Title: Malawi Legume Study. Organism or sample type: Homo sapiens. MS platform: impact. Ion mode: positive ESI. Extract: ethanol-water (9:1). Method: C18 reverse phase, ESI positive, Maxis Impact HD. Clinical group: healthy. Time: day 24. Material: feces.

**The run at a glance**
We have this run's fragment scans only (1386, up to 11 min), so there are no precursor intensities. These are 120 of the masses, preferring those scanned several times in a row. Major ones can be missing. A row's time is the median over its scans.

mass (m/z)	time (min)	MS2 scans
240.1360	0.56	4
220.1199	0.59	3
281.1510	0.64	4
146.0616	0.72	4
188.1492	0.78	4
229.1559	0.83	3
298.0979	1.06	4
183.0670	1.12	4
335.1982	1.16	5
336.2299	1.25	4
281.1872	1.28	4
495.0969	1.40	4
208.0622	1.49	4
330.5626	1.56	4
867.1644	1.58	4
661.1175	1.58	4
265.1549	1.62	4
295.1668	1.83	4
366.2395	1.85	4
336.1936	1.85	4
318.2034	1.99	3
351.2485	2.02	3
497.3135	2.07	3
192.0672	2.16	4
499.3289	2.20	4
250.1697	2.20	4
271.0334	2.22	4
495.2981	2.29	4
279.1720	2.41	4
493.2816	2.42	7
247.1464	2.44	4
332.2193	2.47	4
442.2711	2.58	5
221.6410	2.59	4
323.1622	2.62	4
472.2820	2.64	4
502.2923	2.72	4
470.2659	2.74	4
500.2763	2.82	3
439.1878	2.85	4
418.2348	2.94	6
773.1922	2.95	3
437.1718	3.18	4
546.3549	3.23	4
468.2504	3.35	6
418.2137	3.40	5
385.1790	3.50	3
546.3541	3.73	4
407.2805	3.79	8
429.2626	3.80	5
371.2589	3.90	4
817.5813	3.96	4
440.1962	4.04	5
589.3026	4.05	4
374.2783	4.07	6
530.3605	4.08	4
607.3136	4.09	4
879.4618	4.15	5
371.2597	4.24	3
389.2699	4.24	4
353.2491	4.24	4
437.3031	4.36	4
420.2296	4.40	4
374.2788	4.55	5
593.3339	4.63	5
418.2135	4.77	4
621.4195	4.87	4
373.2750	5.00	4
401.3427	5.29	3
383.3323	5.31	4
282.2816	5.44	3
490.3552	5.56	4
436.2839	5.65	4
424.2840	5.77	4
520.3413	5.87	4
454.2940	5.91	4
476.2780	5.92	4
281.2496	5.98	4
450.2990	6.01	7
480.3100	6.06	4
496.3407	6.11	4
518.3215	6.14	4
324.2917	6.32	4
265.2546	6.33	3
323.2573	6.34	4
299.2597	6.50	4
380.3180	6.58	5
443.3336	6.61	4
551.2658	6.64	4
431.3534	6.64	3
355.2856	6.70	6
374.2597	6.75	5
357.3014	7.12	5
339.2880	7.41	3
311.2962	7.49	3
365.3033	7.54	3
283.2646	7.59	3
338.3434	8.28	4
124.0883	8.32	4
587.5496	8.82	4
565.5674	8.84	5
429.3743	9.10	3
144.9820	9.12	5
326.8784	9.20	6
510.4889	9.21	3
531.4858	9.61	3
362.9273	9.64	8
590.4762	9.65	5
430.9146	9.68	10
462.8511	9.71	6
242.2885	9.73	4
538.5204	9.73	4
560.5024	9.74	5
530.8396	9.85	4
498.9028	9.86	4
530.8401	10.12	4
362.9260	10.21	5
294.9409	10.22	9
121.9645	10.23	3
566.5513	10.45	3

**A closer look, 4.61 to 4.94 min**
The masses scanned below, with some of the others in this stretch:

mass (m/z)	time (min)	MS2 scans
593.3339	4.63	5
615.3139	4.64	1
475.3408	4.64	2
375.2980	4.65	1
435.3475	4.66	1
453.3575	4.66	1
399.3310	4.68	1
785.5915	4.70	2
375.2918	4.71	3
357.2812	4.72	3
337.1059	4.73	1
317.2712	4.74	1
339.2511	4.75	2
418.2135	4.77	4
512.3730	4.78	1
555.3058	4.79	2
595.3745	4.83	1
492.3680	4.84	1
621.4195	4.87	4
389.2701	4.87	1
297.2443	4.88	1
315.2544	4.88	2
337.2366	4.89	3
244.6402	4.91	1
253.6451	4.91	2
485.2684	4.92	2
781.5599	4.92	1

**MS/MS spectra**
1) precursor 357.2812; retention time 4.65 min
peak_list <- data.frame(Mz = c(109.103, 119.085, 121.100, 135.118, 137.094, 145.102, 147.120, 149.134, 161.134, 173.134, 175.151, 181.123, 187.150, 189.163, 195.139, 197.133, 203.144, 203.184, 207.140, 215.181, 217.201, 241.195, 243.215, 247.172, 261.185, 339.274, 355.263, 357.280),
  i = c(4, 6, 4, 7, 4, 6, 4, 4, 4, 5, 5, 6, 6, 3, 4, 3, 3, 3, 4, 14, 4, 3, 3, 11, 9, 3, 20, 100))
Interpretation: Ion formula C24H37O2+; adduct and structure open. Class: Steroids and steroid derivatives.
Assigned peaks: 109.103 C8H13+; 119.085 C9H11+; 135.118 C10H15+; 145.102 C11H13+; 149.134 C11H17+; 161.134 C12H17+; 173.134 C13H17+; 181.123 C11H17O2+; 187.150 C14H19+; 189.163 C14H21+; 195.139 C12H19O2+; 197.133 C15H17+; 203.144 C14H19O+; 207.140 C13H19O2+; 215.181 C16H23+; 241.195 C18H25+; 243.215 C18H27+; 247.172 C16H23O2+; 261.185 C17H25O2+ (C7H12 lost); 357.280 precursor

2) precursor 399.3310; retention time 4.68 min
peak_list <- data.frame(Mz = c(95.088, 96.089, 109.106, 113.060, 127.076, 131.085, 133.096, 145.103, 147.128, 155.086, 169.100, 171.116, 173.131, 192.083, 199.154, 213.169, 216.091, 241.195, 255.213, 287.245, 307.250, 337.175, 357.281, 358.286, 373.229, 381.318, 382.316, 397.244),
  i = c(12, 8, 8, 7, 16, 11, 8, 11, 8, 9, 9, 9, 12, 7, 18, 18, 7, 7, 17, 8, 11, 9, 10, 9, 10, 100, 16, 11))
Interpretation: Ion formula C27H43O2+; adduct and structure open. This scan alone may not settle the call.
Assigned peaks: 113.060 C6H9O2+; 127.076 C7H11O2+; 131.085 C10H11+; 145.103 C11H13+; 155.086 C12H11+; 171.116 C13H15+; 241.195 C18H25+; 255.213 C19H27+; 357.281 C24H37O2+ (C3H6 lost); 381.318 C27H41O+ (H2O lost)
Candidates, with the chance of each: Calcitriol, C=C1C(=CC=C2CCCC3(C)C2CCC3C(C)CCCC(C)(C)O)CC(O)CC1O as [M+H-H2O]+ (0.23); Secalciferol, C=C1CCC(O)CC1=CC=C1CCCC2(C)C1CCC2C(C)CCC(O)C(C)(C)O as [M+H-H2O]+ (0.15); C=C1C(=CC=C2C=CCC3(C)C2CCC3C(C)CCCC(C)(C)O)CCCC1O as [M+H]+ (0.13); Tacalcitol, C=C1C(=CC=C2CCCC3(C)C2CCC3C(C)CCC(O)C(C)C)CC(O)CC1O as [M+H-H2O]+ (0.08); something else (0.41)

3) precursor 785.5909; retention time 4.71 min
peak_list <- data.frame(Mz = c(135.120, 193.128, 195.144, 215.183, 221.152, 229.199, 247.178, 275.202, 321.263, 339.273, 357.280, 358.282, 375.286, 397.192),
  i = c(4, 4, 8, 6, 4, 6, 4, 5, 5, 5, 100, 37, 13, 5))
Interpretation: Ion formula C48H81O8+; adduct and structure open.
Assigned peaks: 215.183 C16H23+; 275.202 C18H27O2+; 339.273 C24H35O+; 357.280 C24H37O2+; 397.192 C20H29O8+

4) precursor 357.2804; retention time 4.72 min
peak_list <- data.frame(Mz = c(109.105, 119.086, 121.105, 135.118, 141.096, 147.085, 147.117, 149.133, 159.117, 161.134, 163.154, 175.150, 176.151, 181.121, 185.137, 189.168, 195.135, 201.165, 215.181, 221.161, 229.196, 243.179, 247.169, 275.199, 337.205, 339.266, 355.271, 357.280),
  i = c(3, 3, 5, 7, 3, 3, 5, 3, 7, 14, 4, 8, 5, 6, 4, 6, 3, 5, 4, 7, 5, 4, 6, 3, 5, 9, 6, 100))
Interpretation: Ion formula C24H37O2+; adduct and structure open.

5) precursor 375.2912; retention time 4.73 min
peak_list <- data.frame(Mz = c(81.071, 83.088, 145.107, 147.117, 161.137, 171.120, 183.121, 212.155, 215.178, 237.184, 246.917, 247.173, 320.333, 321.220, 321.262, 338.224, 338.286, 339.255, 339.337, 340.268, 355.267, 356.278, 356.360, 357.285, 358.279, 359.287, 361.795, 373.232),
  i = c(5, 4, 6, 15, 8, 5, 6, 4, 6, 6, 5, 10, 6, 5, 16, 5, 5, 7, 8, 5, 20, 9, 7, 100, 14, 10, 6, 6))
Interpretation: Best ion formula, uncertain: C24H39O3+.
Assigned peaks: 81.071 C6H9+; 147.117 C11H15+; 237.184 C15H25O2+; 247.173 C16H23O2+; 321.262 C24H33+ (3 H2O lost); 357.285 C24H37O2+ (H2O lost)

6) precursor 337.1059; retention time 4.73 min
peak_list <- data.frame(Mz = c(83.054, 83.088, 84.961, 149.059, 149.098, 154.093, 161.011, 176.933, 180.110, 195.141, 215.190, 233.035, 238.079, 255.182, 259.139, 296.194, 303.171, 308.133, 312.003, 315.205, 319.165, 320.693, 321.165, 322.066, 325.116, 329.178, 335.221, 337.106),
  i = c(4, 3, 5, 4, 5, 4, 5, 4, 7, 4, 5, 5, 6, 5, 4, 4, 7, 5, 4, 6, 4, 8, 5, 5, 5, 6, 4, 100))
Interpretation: Best ion formula, uncertain: C18H18NaO5+. This ion alone may not settle the call.

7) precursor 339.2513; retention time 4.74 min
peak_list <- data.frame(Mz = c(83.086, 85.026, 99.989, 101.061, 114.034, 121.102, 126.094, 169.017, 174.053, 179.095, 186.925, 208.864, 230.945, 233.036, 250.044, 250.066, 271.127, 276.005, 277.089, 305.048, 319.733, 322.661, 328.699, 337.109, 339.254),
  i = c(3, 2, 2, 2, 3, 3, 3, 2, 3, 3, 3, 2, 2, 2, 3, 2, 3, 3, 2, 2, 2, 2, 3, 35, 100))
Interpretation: Best ion formula, uncertain: C18H36NaO4+. This scan alone may not settle the call.

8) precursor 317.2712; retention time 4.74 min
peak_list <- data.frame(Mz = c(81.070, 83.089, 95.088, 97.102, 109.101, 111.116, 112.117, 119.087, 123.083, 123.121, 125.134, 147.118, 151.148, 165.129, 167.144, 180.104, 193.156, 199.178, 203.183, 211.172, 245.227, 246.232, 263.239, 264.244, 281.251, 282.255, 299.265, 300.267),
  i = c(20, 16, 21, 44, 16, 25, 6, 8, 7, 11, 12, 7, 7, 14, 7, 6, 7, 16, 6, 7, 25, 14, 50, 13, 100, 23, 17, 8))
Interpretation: Ion C18H37O4+, likely [M+H]+ of C18H36O4; structure open. Class: Fatty Acyls.
Assigned peaks: 81.070 C6H9+; 97.102 C7H13+; 109.101 C8H13+; 111.116 C8H15+; 119.087 C9H11+; 123.083 C8H11O+; 125.134 C9H17+; 147.118 C11H15+; 151.148 C11H19+; 165.129 C11H17O+; 167.144 C11H19O+; 203.183 C15H23+; 245.227 C18H29+; 263.239 C18H31O+ (3 H2O lost); 281.251 C18H33O2+ (2 H2O lost)
Candidates for C18H36O4 [M+H]+, with the chance of each: 9,10-Dihydroxystearic acid, CCCCCCCCC(O)C(O)CCCCCCCC(=O)O (0.11); 10,13-dihydroxyoctadecanoic acid, CCCCCC(O)CCC(O)CCCCCCCCC(=O)O (0.08); 8,11-dihydroxyoctadecanoic acid, CCCCCCCC(O)CCC(O)CCCCCCC(=O)O (0.06); 10,12-dihydroxyoctadecanoic acid, CCCCCCC(O)CC(O)CCCCCCCCC(=O)O (0.06); 9,12-dihydroxy stearic acid, CCCCCCC(O)CCC(O)CCCCCCCC(=O)O (0.05); something else (0.64)

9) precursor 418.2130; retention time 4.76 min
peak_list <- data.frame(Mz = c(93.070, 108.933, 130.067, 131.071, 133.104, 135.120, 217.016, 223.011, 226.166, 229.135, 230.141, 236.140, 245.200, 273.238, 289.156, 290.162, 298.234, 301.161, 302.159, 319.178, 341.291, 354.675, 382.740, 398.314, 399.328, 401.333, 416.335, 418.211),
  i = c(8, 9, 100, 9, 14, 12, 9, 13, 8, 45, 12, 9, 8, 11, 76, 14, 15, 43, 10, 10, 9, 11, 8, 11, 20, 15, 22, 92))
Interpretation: Ion C25H28N3O3+, likely [M+H]+ of C25H27N3O3; structure open. This scan alone may not settle the call.
Assigned peaks: 93.070 C7H9+; 130.067 C9H8N+; 229.135 C14H17N2O+; 236.140 C12H18N3O2+; 289.156 C16H21N2O3+; 301.161 C22H21O+; 418.211 precursor

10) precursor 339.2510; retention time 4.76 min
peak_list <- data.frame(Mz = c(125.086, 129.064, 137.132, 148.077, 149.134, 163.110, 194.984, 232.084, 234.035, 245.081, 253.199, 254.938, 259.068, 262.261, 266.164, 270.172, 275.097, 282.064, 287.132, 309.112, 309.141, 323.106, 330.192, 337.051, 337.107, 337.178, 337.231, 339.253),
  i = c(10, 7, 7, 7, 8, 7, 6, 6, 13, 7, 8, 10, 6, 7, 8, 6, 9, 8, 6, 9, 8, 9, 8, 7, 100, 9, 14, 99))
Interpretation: Elutes with scan 8, and together they fit one molecule, C18H36O4, as [M+H]+ there and [M+Na]+ here. That would make the ion C18H36NaO4+.

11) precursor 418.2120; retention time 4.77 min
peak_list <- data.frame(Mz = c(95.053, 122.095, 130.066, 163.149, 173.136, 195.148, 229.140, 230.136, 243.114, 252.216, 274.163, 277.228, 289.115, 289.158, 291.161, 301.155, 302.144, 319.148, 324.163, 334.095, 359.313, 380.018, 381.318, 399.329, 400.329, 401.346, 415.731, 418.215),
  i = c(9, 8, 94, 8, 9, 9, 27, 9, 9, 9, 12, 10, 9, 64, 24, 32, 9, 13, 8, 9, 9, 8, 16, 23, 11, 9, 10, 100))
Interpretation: Ion C25H28N3O3+, likely [M+H]+ of C25H27N3O3; structure open. This scan alone may not settle the call.
Assigned peaks: 130.066 C9H8N+; 163.149 C12H19+; 243.114 C14H15N2O2+; 274.163 C20H20N+; 301.155 C17H21N2O3+; 319.148 C20H19N2O2+ (C5H9NO lost); 324.163 C20H22NO3+ (C5H6N2 lost); 418.215 precursor
Candidates for C25H27N3O3 [M+H]+, with the chance of each: OC1CCC(Cc2cc(-c3ccccc3)on2)OC1CNCc1c[nH]c2ccccc12 (0.28); something else (0.72)

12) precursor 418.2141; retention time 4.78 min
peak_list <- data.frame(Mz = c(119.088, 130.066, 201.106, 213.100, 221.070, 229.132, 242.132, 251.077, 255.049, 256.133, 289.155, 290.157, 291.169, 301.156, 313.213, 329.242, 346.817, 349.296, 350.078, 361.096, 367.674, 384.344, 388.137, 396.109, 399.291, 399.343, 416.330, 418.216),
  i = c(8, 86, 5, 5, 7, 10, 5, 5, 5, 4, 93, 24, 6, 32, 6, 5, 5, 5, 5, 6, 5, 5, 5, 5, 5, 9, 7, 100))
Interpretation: Ion C25H28N3O3+, likely [M+H]+ of C25H27N3O3; structure open. This scan alone may not settle the call.
Assigned peaks: 130.066 C9H8N+; 201.106 C12H13N2O+; 221.070 C14H9N2O+; 242.132 C14H16N3O+; 256.133 C16H18NO2+; 289.155 C16H21N2O3+; 291.169 C16H23N2O3+; 301.156 C17H21N2O3+; 418.216 precursor
Candidates for C25H27N3O3 [M+H]+, with the chance of each: OC1CCC(Cc2cc(-c3ccccc3)on2)OC1CNCc1c[nH]c2ccccc12 (0.28); something else (0.72)

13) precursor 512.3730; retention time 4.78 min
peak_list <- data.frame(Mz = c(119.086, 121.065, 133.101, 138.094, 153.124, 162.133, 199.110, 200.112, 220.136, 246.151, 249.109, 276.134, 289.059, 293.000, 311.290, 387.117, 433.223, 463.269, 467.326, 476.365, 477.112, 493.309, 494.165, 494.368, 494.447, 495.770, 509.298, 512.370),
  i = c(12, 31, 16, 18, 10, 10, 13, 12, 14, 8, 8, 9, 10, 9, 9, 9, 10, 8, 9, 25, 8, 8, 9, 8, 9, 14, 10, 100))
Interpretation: Precursor loses H2O to 494.368. No formula scored well. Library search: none.

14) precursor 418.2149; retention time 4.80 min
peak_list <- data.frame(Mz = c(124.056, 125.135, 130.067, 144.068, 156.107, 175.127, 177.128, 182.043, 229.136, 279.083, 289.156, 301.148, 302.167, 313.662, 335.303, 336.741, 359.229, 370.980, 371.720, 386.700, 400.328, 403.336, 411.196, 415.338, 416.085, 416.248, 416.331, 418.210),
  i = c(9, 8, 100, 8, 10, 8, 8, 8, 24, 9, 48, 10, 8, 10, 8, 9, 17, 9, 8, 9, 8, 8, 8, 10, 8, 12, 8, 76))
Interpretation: Ion C25H28N3O3+, likely [M+H]+ of C25H27N3O3; structure open. This scan alone may not settle the call.
Assigned peaks: 125.135 C9H17+; 130.067 C9H8N+; 144.068 C6H10NO3+; 177.128 C12H17O+; 229.136 C14H17N2O+; 289.156 C16H21N2O3+; 302.167 C20H20N3+
Candidates for C25H27N3O3 [M+H]+, with the chance of each: OC1CCC(Cc2cc(-c3ccccc3)on2)OC1CNCc1c[nH]c2ccccc12 (0.25); something else (0.75)

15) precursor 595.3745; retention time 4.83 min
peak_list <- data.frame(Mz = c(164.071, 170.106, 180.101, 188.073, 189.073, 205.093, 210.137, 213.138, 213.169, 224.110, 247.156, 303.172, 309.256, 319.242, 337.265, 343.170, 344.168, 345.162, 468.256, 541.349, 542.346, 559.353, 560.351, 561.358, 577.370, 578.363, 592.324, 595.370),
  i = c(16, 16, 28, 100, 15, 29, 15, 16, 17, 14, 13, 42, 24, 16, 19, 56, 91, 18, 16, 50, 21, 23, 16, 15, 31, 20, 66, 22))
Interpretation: Tentatively Trp-CA, CC(CCC(=O)NC(Cc1c[nH]c2ccccc12)C(=O)O)C1CCC2C3C(O)CC4CC(O)CCC4(C)C3CC(O)C12C (C35H50N2O6, [M+H]+). This scan alone may not settle the call.
Assigned peaks: 164.071 C9H10NO2+; 180.101 C10H14NO2+; 188.073 C11H10NO2+; 213.138 C14H17N2+; 224.110 C15H14NO+; 247.156 C12H23O5+; 303.172 C17H23N2O3+; 337.265 C23H33N2+; 343.170 C19H23N2O4+; 541.349 C35H45N2O3+ (3 H2O lost); 542.346 C32H48NO6+ (C3H3N lost); 559.353 C35H47N2O4+ (2 H2O lost); 577.370 C35H49N2O5+ (H2O lost)
Candidates for C35H50N2O6 [M+H]+, with the chance of each: Trp-CA, CC(CCC(=O)NC(Cc1c[nH]c2ccccc12)C(=O)O)C1CCC2C3C(O)CC4CC(O)CCC4(C)C3CC(O)C12C (0.65); CC(CCC(=O)n1cc(CC(N)C(=O)O)c2ccccc21)C1CCC2C3C(O)CC4CC(O)CCC4(C)C3CC(O)C12C (0.04); something else (0.31)

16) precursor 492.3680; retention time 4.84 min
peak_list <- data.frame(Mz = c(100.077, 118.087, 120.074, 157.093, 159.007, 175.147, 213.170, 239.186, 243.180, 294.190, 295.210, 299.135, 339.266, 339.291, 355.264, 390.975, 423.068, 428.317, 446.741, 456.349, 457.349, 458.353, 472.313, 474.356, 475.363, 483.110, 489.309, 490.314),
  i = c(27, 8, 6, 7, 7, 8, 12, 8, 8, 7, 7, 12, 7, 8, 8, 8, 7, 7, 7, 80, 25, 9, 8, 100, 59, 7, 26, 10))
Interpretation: Ion formula C29H50NO5+; adduct and structure open.
Assigned peaks: 100.077 C5H10NO+; 118.087 C5H12NO2+; 175.147 C13H19+; 339.291 C21H39O3+; 428.317 C27H42NO3+; 456.349 C29H46NO3+ (2 H2O lost); 474.356 C29H48NO4+ (H2O lost)

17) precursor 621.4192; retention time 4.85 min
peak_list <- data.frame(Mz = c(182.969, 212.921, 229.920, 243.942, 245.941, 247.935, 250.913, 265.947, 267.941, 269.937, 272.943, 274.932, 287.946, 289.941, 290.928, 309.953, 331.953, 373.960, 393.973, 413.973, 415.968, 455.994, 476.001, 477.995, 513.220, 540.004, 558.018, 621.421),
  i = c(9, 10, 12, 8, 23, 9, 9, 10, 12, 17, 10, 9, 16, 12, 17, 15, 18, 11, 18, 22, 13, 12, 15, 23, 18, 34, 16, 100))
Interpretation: Ion formula C30H62NaO11+; adduct and structure open. This ion alone may not settle the call. Much of the strong signal is not assigned to this ion.

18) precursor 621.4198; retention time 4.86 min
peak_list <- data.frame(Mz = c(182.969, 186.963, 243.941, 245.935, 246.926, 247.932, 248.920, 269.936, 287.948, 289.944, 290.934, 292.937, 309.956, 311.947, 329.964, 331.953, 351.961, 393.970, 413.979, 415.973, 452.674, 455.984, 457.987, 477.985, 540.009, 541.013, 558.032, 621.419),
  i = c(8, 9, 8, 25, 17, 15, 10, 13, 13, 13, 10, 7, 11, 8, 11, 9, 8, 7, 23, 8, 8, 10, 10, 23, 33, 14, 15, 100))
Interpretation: Ion formula C30H62NaO11+; adduct and structure open. This ion alone may not settle the call. Much of the strong signal is not assigned to this ion.

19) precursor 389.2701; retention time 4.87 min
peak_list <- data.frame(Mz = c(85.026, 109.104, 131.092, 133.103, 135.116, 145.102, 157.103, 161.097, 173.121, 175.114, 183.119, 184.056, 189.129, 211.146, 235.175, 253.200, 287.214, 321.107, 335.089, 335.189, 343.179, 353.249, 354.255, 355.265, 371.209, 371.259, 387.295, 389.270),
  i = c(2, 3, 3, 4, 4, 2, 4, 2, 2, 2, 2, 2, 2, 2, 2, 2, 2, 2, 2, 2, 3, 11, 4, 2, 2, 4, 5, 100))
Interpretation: Best ion formula, uncertain: C24H37O4+.

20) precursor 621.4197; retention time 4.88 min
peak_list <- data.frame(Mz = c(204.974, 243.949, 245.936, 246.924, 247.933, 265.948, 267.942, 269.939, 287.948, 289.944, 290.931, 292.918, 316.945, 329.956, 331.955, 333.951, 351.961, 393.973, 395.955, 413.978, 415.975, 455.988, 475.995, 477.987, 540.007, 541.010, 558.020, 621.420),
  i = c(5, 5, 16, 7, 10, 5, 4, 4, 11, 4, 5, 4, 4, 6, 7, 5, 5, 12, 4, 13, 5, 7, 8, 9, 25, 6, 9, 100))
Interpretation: Ion formula C30H62NaO11+; adduct and structure open. This ion alone may not settle the call.

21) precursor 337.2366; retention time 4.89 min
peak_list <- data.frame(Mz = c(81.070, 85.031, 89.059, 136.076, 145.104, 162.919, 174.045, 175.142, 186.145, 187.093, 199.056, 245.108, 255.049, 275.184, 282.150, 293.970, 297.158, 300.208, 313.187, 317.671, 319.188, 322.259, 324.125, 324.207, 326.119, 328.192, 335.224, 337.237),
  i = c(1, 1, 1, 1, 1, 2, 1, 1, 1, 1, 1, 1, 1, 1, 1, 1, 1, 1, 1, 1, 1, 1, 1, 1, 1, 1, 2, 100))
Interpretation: Best ion formula, uncertain: C20H33O4+. This scan alone may not settle the call.

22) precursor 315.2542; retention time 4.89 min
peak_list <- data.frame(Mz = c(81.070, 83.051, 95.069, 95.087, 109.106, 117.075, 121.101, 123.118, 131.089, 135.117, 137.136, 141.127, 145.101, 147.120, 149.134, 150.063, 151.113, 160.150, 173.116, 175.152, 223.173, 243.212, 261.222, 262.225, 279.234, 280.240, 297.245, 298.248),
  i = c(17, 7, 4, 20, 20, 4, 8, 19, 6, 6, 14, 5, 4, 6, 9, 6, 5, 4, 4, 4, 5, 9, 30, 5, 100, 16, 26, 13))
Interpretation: Ion formula C18H35O4+; adduct and structure open.
Assigned peaks: 81.070 C6H9+; 83.051 C5H7O+; 95.087 C7H11+; 121.101 C9H13+; 123.118 C9H15+; 135.117 C10H15+; 141.127 C9H17O+; 145.101 C11H13+; 149.134 C11H17+; 151.113 C10H15O+; 243.212 C18H27+; 261.222 C18H29O+ (3 H2O lost); 279.234 C18H31O2+ (2 H2O lost); 297.245 C18H33O3+ (H2O lost)

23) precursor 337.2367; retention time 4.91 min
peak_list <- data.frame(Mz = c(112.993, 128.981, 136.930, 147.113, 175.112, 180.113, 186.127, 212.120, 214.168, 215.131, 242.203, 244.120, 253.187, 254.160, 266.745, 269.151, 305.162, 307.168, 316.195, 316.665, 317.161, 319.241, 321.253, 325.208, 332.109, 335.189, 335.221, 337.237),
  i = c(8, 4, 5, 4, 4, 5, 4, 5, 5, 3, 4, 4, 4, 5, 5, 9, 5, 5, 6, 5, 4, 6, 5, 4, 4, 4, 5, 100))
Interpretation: Best ion formula, uncertain: C20H33O4+. This scan alone may not settle the call.

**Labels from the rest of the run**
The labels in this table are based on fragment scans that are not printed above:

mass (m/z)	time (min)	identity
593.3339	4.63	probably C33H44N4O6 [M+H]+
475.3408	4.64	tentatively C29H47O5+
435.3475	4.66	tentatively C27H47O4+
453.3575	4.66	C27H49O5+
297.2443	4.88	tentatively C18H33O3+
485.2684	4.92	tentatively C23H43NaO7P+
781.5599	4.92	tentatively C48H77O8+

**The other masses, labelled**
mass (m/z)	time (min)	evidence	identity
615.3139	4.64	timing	probably [M+Na]+ of the molecule that gives 593.3339 (C33H44N4O6)
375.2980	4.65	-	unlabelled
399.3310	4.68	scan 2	probably C27H43O2+
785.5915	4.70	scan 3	C48H81O8+
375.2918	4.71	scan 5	tentatively C24H39O3+
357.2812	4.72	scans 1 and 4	C24H37O2+
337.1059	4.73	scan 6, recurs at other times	tentatively C18H18NaO5+ (perhaps background, or a peak's tail)
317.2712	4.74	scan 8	probably C18H36O4 [M+H]+
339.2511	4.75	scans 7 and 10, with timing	probably [M+Na]+ of the molecule that gives 317.2712 (C18H36O4)
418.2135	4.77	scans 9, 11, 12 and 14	probably C25H27N3O3 [M+H]+
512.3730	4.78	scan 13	unlabelled
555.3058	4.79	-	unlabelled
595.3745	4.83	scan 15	tentatively Trp-CA, C35H50N2O6 [M+H]+
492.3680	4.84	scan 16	C29H50NO5+
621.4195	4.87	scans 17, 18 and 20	probably C30H62NaO11+ (the spectrum may be mixed)
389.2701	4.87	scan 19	tentatively C24H37O4+
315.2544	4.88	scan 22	C18H35O4+
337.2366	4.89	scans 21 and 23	tentatively C20H33O4+
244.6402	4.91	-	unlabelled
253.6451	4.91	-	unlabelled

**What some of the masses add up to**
- At 4.63 min, 2 masses probably come from one molecule, C33H44N4O6: 593.3339 [M+H]+ and 615.3139 [M+Na]+.
- At 4.74 min, 2 masses probably come from one molecule, C18H36O4: 317.2712 [M+H]+ and 339.2511 [M+Na]+.